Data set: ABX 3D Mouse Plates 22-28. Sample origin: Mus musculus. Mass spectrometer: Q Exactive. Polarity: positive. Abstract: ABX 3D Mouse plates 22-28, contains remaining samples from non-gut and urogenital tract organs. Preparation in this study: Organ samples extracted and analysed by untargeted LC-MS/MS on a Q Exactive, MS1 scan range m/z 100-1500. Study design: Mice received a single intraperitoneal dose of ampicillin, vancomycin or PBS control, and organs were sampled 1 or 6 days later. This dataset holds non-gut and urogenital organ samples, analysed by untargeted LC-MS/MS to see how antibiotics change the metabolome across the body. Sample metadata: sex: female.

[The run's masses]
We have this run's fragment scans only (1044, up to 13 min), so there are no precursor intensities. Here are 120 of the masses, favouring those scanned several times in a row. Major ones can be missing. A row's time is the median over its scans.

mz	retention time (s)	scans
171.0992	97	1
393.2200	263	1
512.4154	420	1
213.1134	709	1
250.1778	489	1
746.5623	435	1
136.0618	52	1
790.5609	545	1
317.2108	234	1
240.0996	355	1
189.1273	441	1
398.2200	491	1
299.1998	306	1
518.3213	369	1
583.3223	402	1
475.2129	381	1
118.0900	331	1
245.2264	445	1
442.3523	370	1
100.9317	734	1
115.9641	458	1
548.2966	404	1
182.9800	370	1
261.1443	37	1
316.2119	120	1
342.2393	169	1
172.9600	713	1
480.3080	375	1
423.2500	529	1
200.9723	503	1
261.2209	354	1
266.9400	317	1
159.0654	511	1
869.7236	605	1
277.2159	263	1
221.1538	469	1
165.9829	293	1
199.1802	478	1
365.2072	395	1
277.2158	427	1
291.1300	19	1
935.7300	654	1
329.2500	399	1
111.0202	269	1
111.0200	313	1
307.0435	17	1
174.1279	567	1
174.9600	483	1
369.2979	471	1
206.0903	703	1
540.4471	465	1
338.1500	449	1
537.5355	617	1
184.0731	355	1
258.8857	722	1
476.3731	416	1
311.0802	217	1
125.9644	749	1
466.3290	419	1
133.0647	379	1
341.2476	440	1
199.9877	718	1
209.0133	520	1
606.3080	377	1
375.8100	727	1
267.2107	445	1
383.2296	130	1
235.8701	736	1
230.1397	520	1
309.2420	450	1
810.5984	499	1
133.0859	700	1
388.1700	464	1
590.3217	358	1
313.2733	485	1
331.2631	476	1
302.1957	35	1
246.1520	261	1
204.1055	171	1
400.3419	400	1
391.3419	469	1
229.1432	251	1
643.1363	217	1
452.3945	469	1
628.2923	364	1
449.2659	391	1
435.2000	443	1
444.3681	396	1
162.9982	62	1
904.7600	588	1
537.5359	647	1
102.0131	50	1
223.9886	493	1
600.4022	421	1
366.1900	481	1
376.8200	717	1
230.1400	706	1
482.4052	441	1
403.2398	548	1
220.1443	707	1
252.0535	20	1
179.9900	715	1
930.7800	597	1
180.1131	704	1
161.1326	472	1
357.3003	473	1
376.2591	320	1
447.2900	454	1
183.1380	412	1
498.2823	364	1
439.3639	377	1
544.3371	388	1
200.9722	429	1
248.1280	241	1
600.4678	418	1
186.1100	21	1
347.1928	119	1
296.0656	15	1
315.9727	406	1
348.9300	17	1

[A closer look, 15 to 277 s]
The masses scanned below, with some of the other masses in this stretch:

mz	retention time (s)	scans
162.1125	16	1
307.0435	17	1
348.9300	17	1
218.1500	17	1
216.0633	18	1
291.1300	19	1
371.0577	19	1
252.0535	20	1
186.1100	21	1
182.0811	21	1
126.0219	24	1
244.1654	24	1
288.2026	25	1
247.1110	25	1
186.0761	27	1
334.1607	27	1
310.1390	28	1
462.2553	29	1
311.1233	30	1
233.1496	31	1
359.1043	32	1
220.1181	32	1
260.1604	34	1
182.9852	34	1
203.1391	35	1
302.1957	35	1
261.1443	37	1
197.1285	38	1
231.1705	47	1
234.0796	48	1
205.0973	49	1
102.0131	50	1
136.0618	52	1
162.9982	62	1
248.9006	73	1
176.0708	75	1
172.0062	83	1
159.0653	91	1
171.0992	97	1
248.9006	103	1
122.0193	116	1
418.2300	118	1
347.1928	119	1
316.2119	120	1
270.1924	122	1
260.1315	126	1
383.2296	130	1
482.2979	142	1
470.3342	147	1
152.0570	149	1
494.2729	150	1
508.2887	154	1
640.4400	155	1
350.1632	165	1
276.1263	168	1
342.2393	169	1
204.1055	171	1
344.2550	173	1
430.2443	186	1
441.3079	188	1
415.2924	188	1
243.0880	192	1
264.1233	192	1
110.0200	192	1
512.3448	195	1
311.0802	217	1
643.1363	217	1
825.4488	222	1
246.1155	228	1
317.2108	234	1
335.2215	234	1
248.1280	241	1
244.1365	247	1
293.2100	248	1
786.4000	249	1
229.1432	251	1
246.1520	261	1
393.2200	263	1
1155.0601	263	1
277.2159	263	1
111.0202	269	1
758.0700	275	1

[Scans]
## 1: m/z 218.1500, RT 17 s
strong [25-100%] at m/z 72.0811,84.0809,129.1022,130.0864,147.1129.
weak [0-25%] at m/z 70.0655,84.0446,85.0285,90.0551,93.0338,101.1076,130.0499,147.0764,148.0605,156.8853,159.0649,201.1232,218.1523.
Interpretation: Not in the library, but it fragments like H-Lys-Leu-OH (CC(C)CC(NC(=O)C(N)CCCCN)C(=O)O) offset by -42.0470 = -C3H6. 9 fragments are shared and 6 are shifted. Likely C9H19N3O3, observed as [M+H]+. The link is tentative.
Fragment ions:
- 218.1523 C9H20N3O3+ (precursor)
- 201.1232 C9H17N2O3+
- 147.1129 C6H15N2O2+
- 147.0764 C5H11N2O3+
- 130.0864 C6H12NO2+
- 130.0499 C5H8NO3+
- 129.1022 C6H13N2O+
- 101.1076 C5H13N2+
- 90.0551 C3H8NO2+
- 84.0809 C5H10N+
- 84.0446 C4H6NO+

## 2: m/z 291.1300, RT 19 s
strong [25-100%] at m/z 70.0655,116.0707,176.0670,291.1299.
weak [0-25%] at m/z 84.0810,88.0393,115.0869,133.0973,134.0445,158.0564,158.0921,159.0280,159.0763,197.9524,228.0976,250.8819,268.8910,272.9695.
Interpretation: Formula C10H18N4O6, ion [M+H]+. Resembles Argininosuccinic acid (N=C(NCCCC(N)C(=O)O)NC(CC(=O)O)C(=O)O) but not peak for peak; possibly an isomer. Class: Organic acids and derivatives > Carboxylic acids and derivatives.
Fragment ions:
- 291.1299 C10H19N4O6+ (precursor)
- 228.0976 C9H14N3O4+
- 176.0670 C5H10N3O4+
- 159.0763 C6H11N2O3+
- 158.0564 C5H8N3O3+
- 134.0445 C4H8NO4+
- 133.0973 C5H13N2O2+
- 116.0707 C5H10NO2+
- 115.0869 C5H11N2O+
- 88.0393 C3H6NO2+
- 70.0655 C4H8N+

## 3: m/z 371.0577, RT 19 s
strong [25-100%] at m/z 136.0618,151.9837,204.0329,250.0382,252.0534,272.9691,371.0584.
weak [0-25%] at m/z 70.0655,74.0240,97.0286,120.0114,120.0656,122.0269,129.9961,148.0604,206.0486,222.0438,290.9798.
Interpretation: Ion C11H19N2O8S2+, likely [M+H]+ of C11H18N2O8S2; structure open. Class: Carboxylic acids and derivatives.
Fragment ions:
- 371.0584 C11H19N2O8S2+ (precursor)
- 252.0534 C8H14NO6S+
- 250.0382 C8H12NO6S+
- 222.0438 C7H12NO5S+
- 206.0486 C7H12NO4S+
- 204.0329 C7H10NO4S+
- 151.9837 C3H6NO2S2+
- 148.0604 C5H10NO4+
- 129.9961 C4H4NO2S+
- 122.0269 C3H8NO2S+
- 120.0656 C4H10NO3+
- 120.0114 C3H6NO2S+
- 97.0286 C5H5O2+
- 74.0240 C2H4NO2+
- 70.0655 C4H8N+

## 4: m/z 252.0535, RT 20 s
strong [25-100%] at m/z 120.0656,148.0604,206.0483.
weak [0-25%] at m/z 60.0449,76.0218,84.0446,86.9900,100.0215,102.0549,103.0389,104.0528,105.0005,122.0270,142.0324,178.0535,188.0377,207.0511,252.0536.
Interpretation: Composition C8H14NO6S+; not identified further.
Fragment ions:
- 252.0536 C8H14NO6S+ (precursor)
- 206.0483 C7H12NO4S+
- 178.0535 C6H12NO3S+
- 148.0604 C5H10NO4+
- 142.0324 C6H8NOS+
- 122.0270 C3H8NO2S+
- 120.0656 C4H10NO3+
- 105.0005 C3H5O2S+
- 104.0528 C4H10NS+
- 103.0389 C4H7O3+
- 102.0549 C4H8NO2+
- 100.0215 C4H6NS+
- 86.9900 C3H3OS+
- 84.0446 C4H6NO+
- 76.0218 C2H6NS+
- 60.0449 C2H6NO+

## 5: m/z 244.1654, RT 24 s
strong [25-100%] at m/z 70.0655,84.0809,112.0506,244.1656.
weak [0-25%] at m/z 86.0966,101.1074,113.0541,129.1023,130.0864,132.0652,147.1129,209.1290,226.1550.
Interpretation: Composition C11H22N3O3+; not identified further. Class: Carboxylic acids and derivatives.
Fragment ions:
- 244.1656 C11H22N3O3+ (precursor)
- 226.1550 C11H20N3O2+
- 147.1129 C6H15N2O2+
- 130.0864 C6H12NO2+
- 129.1023 C6H13N2O+
- 112.0506 C4H6N3O+
- 101.1074 C5H13N2+
- 86.0966 C5H12N+
- 84.0809 C5H10N+
- 70.0655 C4H8N+

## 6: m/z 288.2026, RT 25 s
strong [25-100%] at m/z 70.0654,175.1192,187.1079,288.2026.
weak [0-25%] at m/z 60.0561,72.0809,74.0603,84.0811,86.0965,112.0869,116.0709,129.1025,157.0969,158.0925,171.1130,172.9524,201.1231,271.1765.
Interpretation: C12H25N5O3, [M+H]+: 2-(2-amino-5-carbamimidamidopentanamido)-3-methylpentanoic acid or an isomer (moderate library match). CCC(C)C(NC(=O)C(N)CCCN=C(N)N)C(=O)O The spectrum does not separate it from isoleucylarginine (CCC(C)C(N)C(=O)NC(CCCN=C(N)N)C(=O)O). Class: Organic acids and derivatives > Carboxylic acids and derivatives.
Fragment ions:
- 288.2026 C12H26N5O3+ (precursor)
- 271.1765 C12H23N4O3+
- 175.1192 C6H15N4O2+
- 158.0925 C6H12N3O2+
- 129.1025 C6H13N2O+
- 116.0709 C5H10NO2+
- 112.0869 C5H10N3+
- 86.0965 C5H12N+
- 84.0811 C5H10N+
- 72.0809 C4H10N+
- 70.0654 C4H8N+

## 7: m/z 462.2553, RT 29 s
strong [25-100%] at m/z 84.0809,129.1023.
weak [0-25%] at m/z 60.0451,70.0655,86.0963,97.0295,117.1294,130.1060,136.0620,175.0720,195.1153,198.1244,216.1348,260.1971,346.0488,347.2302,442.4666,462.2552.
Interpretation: Ion C19H36N5O8+, likely [M+H]+ of C19H35N5O8; structure open.
Fragment ions:
- 462.2552 C19H36N5O8+ (precursor)
- 260.1971 C12H26N3O3+
- 216.1348 C9H18N3O3+
- 136.0620 C5H6N5+
- 129.1023 C6H13N2O+
- 84.0809 C5H10N+
- 70.0655 C4H8N+
Ranked candidates for C19H35N5O8 [M+H]+:
- CC(C)CC(NC(=O)C(CCCCN)NC(=O)C(CO)NC(=O)C(N)CC(=O)O)C(=O)O (in silico), p=0.14
- CCC(C)C(NC(=O)C(CCCCN)NC(=O)C(CO)NC(=O)C(N)CC(=O)O)C(=O)O (in silico), p=0.07
- none of these, p=0.79

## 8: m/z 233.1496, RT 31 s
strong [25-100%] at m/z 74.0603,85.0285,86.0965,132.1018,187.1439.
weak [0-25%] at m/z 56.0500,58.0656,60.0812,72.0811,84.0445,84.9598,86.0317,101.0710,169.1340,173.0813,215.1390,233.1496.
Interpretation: Ion C10H21N2O4+, likely [M+H]+ of C10H20N2O4; structure open.
Fragment ions:
- 233.1496 C10H21N2O4+ (precursor)
- 187.1439 C9H19N2O2+
- 173.0813 C8H13O4+
- 132.1018 C6H14NO2+
- 86.0965 C5H12N+
- 85.0285 C4H5O2+
- 74.0603 C3H8NO+

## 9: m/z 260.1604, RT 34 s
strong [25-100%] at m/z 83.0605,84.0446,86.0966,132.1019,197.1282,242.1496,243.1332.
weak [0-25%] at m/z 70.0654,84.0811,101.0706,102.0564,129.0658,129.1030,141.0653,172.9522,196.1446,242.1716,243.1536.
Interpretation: Ion C11H22N3O4+, likely [M+H]+ of C11H21N3O4; structure open. Class: Carboxylic acids and derivatives.
Fragment ions:
- 243.1332 C11H19N2O4+
- 242.1496 C11H20N3O3+
- 197.1282 C10H17N2O2+
- 196.1446 C10H18N3O+
- 132.1019 C6H14NO2+
- 129.0658 C5H9N2O2+
- 101.0706 C4H9N2O+
- 86.0966 C5H12N+
- 84.0811 C5H10N+
- 84.0446 C4H6NO+
- 83.0605 C4H7N2+
- 70.0654 C4H8N+
Ranked candidates for C11H21N3O4 [M+H]+:
- Gln-Ile, CCC(C)C(NC(=O)C(N)CCC(N)=O)C(=O)O, p=0.10
- Gln-Leu, CC(C)CC(NC(=O)C(N)CCC(N)=O)C(=O)O, p=0.06
- none of these, p=0.84

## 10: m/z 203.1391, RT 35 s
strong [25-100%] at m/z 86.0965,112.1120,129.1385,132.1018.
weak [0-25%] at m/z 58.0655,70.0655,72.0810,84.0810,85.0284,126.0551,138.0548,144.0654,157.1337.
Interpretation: Ion C9H19N2O3+, likely [M+H]+ of C9H18N2O3; structure open. Class: Carboxylic acids and derivatives.
Fragment ions:
- 157.1337 C8H17N2O+
- 132.1018 C6H14NO2+
- 129.1385 C7H17N2+
- 112.1120 C7H14N+
- 86.0965 C5H12N+
- 85.0284 C4H5O2+
- 84.0810 C5H10N+
- 72.0810 C4H10N+
- 58.0655 C3H8N+
Ranked candidates for C9H18N2O3 [M+H]+:
- Ala-Leu, CC(C)CC(NC(=O)C(C)N)C(=O)O, p=0.18
- Ala-Ile, CCC(C)C(NC(=O)C(C)N)C(=O)O, p=0.18
- none of these, p=0.64

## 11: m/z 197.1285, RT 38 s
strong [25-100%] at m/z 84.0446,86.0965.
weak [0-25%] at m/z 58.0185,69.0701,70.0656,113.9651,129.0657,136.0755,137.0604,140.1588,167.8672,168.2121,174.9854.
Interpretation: Composition C10H17N2O2+; not identified further. Class: Carboxylic acids and derivatives. May be an in-source fragment.
Fragment ions:
- 137.0604 C8H9O2+
- 136.0755 C8H10NO+
- 129.0657 C5H9N2O2+
- 86.0965 C5H12N+
- 84.0446 C4H6NO+
- 70.0656 C4H8N+

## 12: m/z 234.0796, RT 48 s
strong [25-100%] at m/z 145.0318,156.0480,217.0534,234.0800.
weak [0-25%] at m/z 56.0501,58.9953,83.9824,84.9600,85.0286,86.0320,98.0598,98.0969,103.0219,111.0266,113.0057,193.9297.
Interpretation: Composition C9H16NO4S+; not identified further. Class: Carboxylic acids and derivatives.
Fragment ions:
- 234.0800 C9H16NO4S+ (precursor)
- 217.0534 C9H13O4S+
- 156.0480 C7H10NOS+
- 145.0318 C6H9O2S+
- 113.0057 C5H5OS+
- 111.0266 C6H7S+
- 103.0219 C4H7OS+
- 98.0969 C6H12N+
- 98.0598 C5H8NO+
- 85.0286 C4H5O2+
- 58.9953 C2H3S+
- 56.0501 C3H6N+

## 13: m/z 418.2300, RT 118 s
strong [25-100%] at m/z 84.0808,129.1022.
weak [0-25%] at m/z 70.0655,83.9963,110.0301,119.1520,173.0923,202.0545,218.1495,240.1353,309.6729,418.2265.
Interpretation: Ion C17H32N5O7+, likely [M+H]+ of C17H31N5O7; structure open. Class: Polypeptides.
Fragment ions:
- 418.2265 C17H32N5O7+ (precursor)
- 240.1353 C11H18N3O3+
- 218.1495 C9H20N3O3+
- 173.0923 C7H13N2O3+
- 129.1022 C6H13N2O+
- 84.0808 C5H10N+
- 70.0655 C4H8N+

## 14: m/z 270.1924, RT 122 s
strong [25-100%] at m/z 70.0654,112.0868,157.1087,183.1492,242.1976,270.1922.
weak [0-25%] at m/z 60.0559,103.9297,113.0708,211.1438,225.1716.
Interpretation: Best ion formula, uncertain: C12H24N5O2+. Class: Carboxylic acids and derivatives.
Fragment ions:
- 270.1922 C12H24N5O2+ (precursor)
- 242.1976 C11H24N5O+
- 225.1716 C11H21N4O+
- 211.1438 C11H19N2O2+
- 183.1492 C10H19N2O+
- 157.1087 C6H13N4O+
- 113.0708 C5H9N2O+
- 112.0868 C5H10N3+
- 70.0654 C4H8N+
Ranked candidates:
- cyclo(L-Leu-Arg), CC(C)CC1NC(=O)C(CCCNC(=N)N)NC1=O as [M+H]+, p=0.08
- CCC(C)C(NC(=O)C(N)CCCN=C(N)N)C(=O)O as [M+H-H2O]+, p=0.05
- none of these, p=0.87

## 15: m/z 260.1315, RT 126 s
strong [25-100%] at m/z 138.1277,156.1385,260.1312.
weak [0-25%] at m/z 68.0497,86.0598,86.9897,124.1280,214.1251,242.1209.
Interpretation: Composition C12H22NO3S+; not identified further.
Fragment ions:
- 260.1312 C12H22NO3S+ (precursor)
- 242.1209 C12H20NO2S+
- 156.1385 C9H18NO+
- 138.1277 C9H16N+
- 86.9897 C3H3OS+
- 86.0598 C4H8NO+
- 68.0497 C4H6N+

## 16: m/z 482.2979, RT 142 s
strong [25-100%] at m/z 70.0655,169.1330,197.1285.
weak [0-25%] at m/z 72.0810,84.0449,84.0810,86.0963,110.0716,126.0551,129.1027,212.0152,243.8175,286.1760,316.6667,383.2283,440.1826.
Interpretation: Ion C23H40N5O6+, likely [M+H]+ of C23H39N5O6; structure open. Class: Polypeptides.
Fragment ions:
- 383.2283 C18H31N4O5+
- 286.1760 C13H24N3O4+
- 197.1285 C10H17N2O2+
- 169.1330 C9H17N2O+
- 129.1027 C6H13N2O+
- 126.0551 C6H8NO2+
- 110.0716 C5H8N3+
- 86.0963 C5H12N+
- 84.0810 C5H10N+
- 84.0449 C4H6NO+
- 72.0810 C4H10N+
- 70.0655 C4H8N+
Ranked candidates for C23H39N5O6 [M+H]+:
- CC(NC(=O)C(NC(=O)C1CCCN1C(=O)C1CCCN1C(=O)C(N)C(C)C)C(C)C)C(=O)O (in silico), p=0.17
- none of these, p=0.83

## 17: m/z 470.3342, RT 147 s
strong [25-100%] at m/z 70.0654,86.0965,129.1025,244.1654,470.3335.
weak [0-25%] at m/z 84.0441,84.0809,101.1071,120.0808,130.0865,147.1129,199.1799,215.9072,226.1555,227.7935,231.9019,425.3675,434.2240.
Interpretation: Composition C23H44N5O5+; not identified further.
Fragment ions:
- 470.3335 C23H44N5O5+ (precursor)
- 244.1654 C11H22N3O3+
- 226.1555 C11H20N3O2+
- 199.1799 C11H23N2O+
- 147.1129 C6H15N2O2+
- 130.0865 C6H12NO2+
- 129.1025 C6H13N2O+
- 86.0965 C5H12N+
- 84.0809 C5H10N+
- 70.0654 C4H8N+

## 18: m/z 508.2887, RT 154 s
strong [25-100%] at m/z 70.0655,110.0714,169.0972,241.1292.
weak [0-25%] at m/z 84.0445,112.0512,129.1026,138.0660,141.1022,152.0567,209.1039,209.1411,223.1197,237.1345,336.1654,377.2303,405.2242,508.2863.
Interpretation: Small ions: 169.0972 C8H13N2O2+, 141.1022 C7H13N2O+, 129.1026 C6H13N2O+, 110.0714 C5H8N3+, 84.0445 C4H6NO+, 70.0655 C4H8N+. Possible markers: 110.0714 (histidine immonium), 70.0655 (proline immonium). No confident formula. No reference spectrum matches.

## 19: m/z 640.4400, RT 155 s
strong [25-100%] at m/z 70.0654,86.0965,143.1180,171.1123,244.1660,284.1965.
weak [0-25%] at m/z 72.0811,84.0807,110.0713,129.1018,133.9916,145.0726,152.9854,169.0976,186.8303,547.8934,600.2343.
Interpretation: Ion C31H58N7O7+, likely [M+H]+ of C31H57N7O7; structure open.
Fragment ions:
- 284.1965 C14H26N3O3+
- 244.1660 C11H22N3O3+
- 171.1123 C8H15N2O2+
- 169.0976 C8H13N2O2+
- 145.0726 C4H9N4O2+
- 143.1180 C7H15N2O+
- 129.1018 C6H13N2O+
- 110.0713 C5H8N3+
- 86.0965 C5H12N+
- 84.0807 C5H10N+
- 72.0811 C4H10N+
- 70.0654 C4H8N+

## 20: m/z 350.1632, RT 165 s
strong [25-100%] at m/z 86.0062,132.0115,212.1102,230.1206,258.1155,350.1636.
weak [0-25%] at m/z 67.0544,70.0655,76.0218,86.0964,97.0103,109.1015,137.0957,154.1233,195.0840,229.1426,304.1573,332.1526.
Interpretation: Ion C15H28NO6S+, likely [M+H]+ of C15H27NO6S; structure open.
Fragment ions:
- 350.1636 C15H28NO6S+ (precursor)
- 332.1526 C15H26NO5S+
- 304.1573 C14H26NO4S+
- 258.1155 C12H20NO3S+
- 230.1206 C11H20NO2S+
- 229.1426 C12H21O4+
- 212.1102 C11H18NOS+
- 154.1233 C9H16NO+
- 137.0957 C9H13O+
- 132.0115 C4H6NO2S+
- 109.1015 C8H13+
- 97.0103 C5H5S+
- 86.0964 C5H12N+
- 86.0062 C3H4NS+
- 76.0218 C2H6NS+
- 70.0655 C4H8N+
- 67.0544 C5H7+
Ranked candidates for C15H27NO6S [M+H]+:
- O=C(CCCCCCCC1NC(C(=O)O)CS1)OCC(O)CO (in silico), p=0.21
- none of these, p=0.79

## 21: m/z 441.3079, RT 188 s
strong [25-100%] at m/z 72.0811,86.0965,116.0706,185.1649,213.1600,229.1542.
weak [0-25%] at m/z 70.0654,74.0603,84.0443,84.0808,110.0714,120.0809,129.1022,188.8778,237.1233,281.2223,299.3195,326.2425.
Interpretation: Ion C22H41N4O5+, likely [M+H]+ of C22H40N4O5; structure open.
Fragment ions:
- 281.2223 C16H29N2O2+
- 237.1233 C12H17N2O3+
- 229.1542 C11H21N2O3+
- 213.1600 C11H21N2O2+
- 185.1649 C10H21N2O+
- 120.0809 C8H10N+
- 116.0706 C5H10NO2+
- 110.0714 C5H8N3+
- 86.0965 C5H12N+
- 84.0443 C4H6NO+
- 74.0603 C3H8NO+
- 72.0811 C4H10N+
- 70.0654 C4H8N+

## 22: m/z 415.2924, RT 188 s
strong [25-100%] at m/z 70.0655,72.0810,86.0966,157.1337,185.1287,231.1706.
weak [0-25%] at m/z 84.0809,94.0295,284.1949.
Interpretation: Ion C20H39N4O5+, likely [M+H]+ of C20H38N4O5; structure open.
Fragment ions:
- 231.1706 C11H23N2O3+
- 185.1287 C9H17N2O2+
- 157.1337 C8H17N2O+
- 94.0295 C5H4NO+
- 86.0966 C5H12N+
- 84.0809 C5H10N+
- 72.0810 C4H10N+
- 70.0655 C4H8N+
Ranked candidates for C20H38N4O5 [M+H]+:
- CCC(C)C(NC(=O)C(NC(=O)C(NC(=O)C(C)N)C(C)CC)C(C)C)C(=O)O (in silico), p=0.07
- CCC(C)C(NC(=O)C(C)N)C(=O)NC(C(=O)NC(CC(C)C)C(=O)O)C(C)C (in silico), p=0.03
- none of these, p=0.90

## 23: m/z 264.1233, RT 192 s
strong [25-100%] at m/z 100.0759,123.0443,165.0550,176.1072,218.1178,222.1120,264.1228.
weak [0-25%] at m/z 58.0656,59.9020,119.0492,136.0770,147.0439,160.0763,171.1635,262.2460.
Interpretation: Ion C14H18NO4+, likely [M+H]+ of C14H17NO4; structure open. Class: Carboxylic acids and derivatives.
Fragment ions:
- 264.1228 C14H18NO4+ (precursor)
- 222.1120 C12H16NO3+
- 218.1178 C13H16NO2+
- 176.1072 C11H14NO+
- 165.0550 C9H9O3+
- 160.0763 C10H10NO+
- 147.0439 C9H7O2+
- 123.0443 C7H7O2+
- 119.0492 C8H7O+
- 100.0759 C5H10NO+
- 58.0656 C3H8N+
Ranked candidates for C14H17NO4 [M+H]+:
- CC(=O)C=C(C)NC(Cc1ccc(O)cc1)C(=O)O (in silico), p=0.11
- none of these, p=0.89

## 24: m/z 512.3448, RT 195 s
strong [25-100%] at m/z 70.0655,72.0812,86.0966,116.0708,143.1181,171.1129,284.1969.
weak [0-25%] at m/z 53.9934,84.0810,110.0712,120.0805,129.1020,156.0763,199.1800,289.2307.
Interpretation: Ion C25H46N5O6+, likely [M+H]+ of C25H45N5O6; structure open.
Fragment ions:
- 284.1969 C14H26N3O3+
- 199.1800 C11H23N2O+
- 171.1129 C8H15N2O2+
- 156.0763 C6H10N3O2+
- 143.1181 C7H15N2O+
- 129.1020 C6H13N2O+
- 120.0805 C8H10N+
- 116.0708 C5H10NO2+
- 110.0712 C5H8N3+
- 86.0966 C5H12N+
- 84.0810 C5H10N+
- 72.0812 C4H10N+
- 70.0655 C4H8N+

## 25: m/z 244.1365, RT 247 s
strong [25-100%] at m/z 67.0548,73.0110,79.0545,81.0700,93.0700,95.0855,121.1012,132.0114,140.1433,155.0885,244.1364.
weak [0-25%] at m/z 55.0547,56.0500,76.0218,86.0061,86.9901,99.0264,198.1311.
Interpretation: Ion C12H22NO2S+, likely [M+H]+ of C12H21NO2S; structure open. Class: Carboxylic acids and derivatives.
Fragment ions:
- 244.1364 C12H22NO2S+ (precursor)
- 198.1311 C11H20NS+
- 155.0885 C9H15S+
- 140.1433 C9H18N+
- 132.0114 C4H6NO2S+
- 121.1012 C9H13+
- 99.0264 C5H7S+
- 95.0855 C7H11+
- 93.0700 C7H9+
- 86.9901 C3H3OS+
- 86.0061 C3H4NS+
- 81.0700 C6H9+
- 79.0545 C6H7+
- 76.0218 C2H6NS+
- 73.0110 C3H5S+
- 67.0548 C5H7+
- 56.0500 C3H6N+
- 55.0547 C4H7+
Ranked candidates for C12H21NO2S [M+H]+:
- CCCCCC=CCC1NC(C(=O)O)CS1 (in silico), p=0.17
- CC(C)=CCCC(C)C1NC(C(=O)O)CS1, p=0.04
- none of these, p=0.79

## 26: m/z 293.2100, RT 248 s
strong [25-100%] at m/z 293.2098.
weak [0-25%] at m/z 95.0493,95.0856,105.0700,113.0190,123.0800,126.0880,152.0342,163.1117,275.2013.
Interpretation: Best ion formula, uncertain: C18H29O3+. This scan alone may not settle the call.
Fragment ions:
- 293.2098 C18H29O3+ (precursor)
- 275.2013 C18H27O2+
- 163.1117 C11H15O+
- 123.0800 C8H11O+
- 105.0700 C8H9+
- 95.0856 C7H11+
- 95.0493 C6H7O+

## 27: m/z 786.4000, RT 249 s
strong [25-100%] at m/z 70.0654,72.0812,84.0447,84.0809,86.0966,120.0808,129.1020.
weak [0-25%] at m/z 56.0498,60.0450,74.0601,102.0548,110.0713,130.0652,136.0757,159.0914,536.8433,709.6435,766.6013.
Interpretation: Small ions: 159.0914 C10H11N2+, 136.0757 C8H10NO+, 130.0652 C9H8N+, 120.0808 C8H10N+, 110.0713 C5H8N3+, 102.0548 C4H8NO2+, 86.0966 C5H12N+, 84.0809 C5H10N+, 84.0447 C4H6NO+, 74.0601 C3H8NO+, 72.0812 C4H10N+, 70.0654 C4H8N+, 60.0450 C2H6NO+, 56.0498 C3H6N+. Possible markers: 136.0757 (tyrosine immonium), 120.0808 (phenylalanine immonium), 110.0713 (histidine immonium). No confident formula. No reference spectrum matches.

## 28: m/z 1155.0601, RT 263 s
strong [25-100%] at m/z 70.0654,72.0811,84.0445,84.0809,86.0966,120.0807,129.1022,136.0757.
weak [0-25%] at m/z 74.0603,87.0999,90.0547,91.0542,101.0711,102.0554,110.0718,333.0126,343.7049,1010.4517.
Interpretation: Small ions: 136.0757 C8H10NO+, 129.1022 C6H13N2O+, 120.0807 C8H10N+, 102.0554 C4H8NO2+, 101.0711 C4H9N2O+, 91.0542 C7H7+, 90.0547 C3H8NO2+, 86.0966 C5H12N+, 84.0809 C5H10N+, 84.0445 C4H6NO+, 74.0603 C3H8NO+, 72.0811 C4H10N+, 70.0654 C4H8N+. Possible markers: 136.0757 (tyrosine immonium), 120.0807 (phenylalanine immonium), 86.0966 (leucine or isoleucine immonium). No confident formula. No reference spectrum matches.

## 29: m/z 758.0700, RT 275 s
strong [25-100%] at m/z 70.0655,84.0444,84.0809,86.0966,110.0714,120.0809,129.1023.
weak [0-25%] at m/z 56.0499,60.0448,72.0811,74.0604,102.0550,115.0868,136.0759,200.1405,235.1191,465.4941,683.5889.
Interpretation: Small ions: 136.0759 C8H10NO+, 129.1023 C6H13N2O+, 120.0809 C8H10N+, 115.0868 C5H11N2O+, 110.0714 C5H8N3+, 102.0550 C4H8NO2+, 86.0966 C5H12N+, 84.0809 C5H10N+, 84.0444 C4H6NO+, 74.0604 C3H8NO+, 72.0811 C4H10N+, 70.0655 C4H8N+, 60.0448 C2H6NO+, 56.0499 C3H6N+. Possible markers: 136.0759 (tyrosine immonium), 120.0809 (phenylalanine immonium), 110.0714 (histidine immonium). No confident formula. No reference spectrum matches.

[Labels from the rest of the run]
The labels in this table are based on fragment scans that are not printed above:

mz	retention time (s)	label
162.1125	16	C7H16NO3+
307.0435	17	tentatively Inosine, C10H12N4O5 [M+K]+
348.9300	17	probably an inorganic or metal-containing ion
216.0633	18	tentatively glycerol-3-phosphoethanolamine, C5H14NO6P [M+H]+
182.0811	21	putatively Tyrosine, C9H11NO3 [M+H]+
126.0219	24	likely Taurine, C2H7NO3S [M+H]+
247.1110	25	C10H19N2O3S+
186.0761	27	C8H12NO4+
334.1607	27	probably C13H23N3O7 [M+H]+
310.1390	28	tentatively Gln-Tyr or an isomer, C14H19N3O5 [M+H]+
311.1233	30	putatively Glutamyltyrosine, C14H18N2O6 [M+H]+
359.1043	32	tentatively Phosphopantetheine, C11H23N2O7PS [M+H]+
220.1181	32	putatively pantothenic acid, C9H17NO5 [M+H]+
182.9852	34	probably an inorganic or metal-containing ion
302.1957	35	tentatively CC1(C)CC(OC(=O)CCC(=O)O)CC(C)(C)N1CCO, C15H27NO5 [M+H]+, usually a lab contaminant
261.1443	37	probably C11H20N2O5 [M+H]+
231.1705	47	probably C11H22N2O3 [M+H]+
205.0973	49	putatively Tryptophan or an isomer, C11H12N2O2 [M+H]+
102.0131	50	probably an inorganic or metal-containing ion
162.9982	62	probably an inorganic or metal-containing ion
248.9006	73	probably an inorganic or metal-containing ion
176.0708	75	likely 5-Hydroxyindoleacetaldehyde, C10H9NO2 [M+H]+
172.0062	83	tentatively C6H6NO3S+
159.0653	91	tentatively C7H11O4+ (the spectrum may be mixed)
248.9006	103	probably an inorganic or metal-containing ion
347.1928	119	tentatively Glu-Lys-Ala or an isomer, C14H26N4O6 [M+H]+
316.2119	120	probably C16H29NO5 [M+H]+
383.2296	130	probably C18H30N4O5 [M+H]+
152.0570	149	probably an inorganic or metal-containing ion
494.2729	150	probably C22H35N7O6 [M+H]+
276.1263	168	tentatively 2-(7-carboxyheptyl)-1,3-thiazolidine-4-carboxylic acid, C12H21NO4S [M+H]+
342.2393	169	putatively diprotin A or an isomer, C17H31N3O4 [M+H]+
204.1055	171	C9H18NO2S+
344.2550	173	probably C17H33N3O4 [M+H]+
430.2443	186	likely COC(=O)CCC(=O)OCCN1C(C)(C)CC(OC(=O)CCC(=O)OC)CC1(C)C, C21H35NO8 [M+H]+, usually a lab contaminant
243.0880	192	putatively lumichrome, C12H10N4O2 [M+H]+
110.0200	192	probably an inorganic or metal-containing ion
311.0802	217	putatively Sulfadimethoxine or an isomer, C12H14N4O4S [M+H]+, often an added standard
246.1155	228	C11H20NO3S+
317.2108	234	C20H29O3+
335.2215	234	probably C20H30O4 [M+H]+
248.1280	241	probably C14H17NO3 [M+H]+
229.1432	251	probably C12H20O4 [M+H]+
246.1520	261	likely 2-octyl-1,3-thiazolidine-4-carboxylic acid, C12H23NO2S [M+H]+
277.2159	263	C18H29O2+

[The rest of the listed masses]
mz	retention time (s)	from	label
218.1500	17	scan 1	probably C9H19N3O3 [M+H]+
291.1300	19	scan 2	tentatively Argininosuccinic acid or an isomer, C10H18N4O6 [M+H]+
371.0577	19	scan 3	probably C11H18N2O8S2 [M+H]+
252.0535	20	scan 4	C8H14NO6S+
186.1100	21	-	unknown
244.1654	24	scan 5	C11H22N3O3+
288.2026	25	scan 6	tentatively 2-(2-amino-5-carbamimidamidopentanamido)-3-methylpentanoic acid or an isomer, C12H25N5O3 [M+H]+
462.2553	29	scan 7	probably C19H35N5O8 [M+H]+
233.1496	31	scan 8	probably C10H20N2O4 [M+H]+
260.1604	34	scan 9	probably C11H21N3O4 [M+H]+
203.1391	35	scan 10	probably C9H18N2O3 [M+H]+
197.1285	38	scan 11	C10H17N2O2+
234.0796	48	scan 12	C9H16NO4S+
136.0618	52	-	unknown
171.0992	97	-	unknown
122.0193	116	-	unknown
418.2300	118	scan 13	probably C17H31N5O7 [M+H]+
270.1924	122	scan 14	tentatively C12H24N5O2+
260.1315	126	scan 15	C12H22NO3S+
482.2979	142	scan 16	probably C23H39N5O6 [M+H]+
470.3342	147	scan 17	C23H44N5O5+
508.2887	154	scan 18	unknown
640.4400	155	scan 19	probably C31H57N7O7 [M+H]+
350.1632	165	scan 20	probably C15H27NO6S [M+H]+
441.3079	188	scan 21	probably C22H40N4O5 [M+H]+
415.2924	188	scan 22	probably C20H38N4O5 [M+H]+
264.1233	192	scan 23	probably C14H17NO4 [M+H]+
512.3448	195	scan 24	probably C25H45N5O6 [M+H]+
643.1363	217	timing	probably [2M+Na]+ of the molecule that gives 311.0802 (putatively Sulfadimethoxine or an isomer), often an added standard
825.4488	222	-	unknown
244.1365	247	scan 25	probably C12H21NO2S [M+H]+
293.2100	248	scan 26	tentatively C18H29O3+
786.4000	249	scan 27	unknown
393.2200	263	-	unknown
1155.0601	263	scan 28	unknown
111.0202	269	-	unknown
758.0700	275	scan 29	unknown

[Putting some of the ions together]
- At 217 s, 2 masses probably come from one molecule, putatively Sulfadimethoxine or an isomer (C12H14N4O4S), often an added standard: 311.0802 [M+H]+ and 643.1363 [2M+Na]+.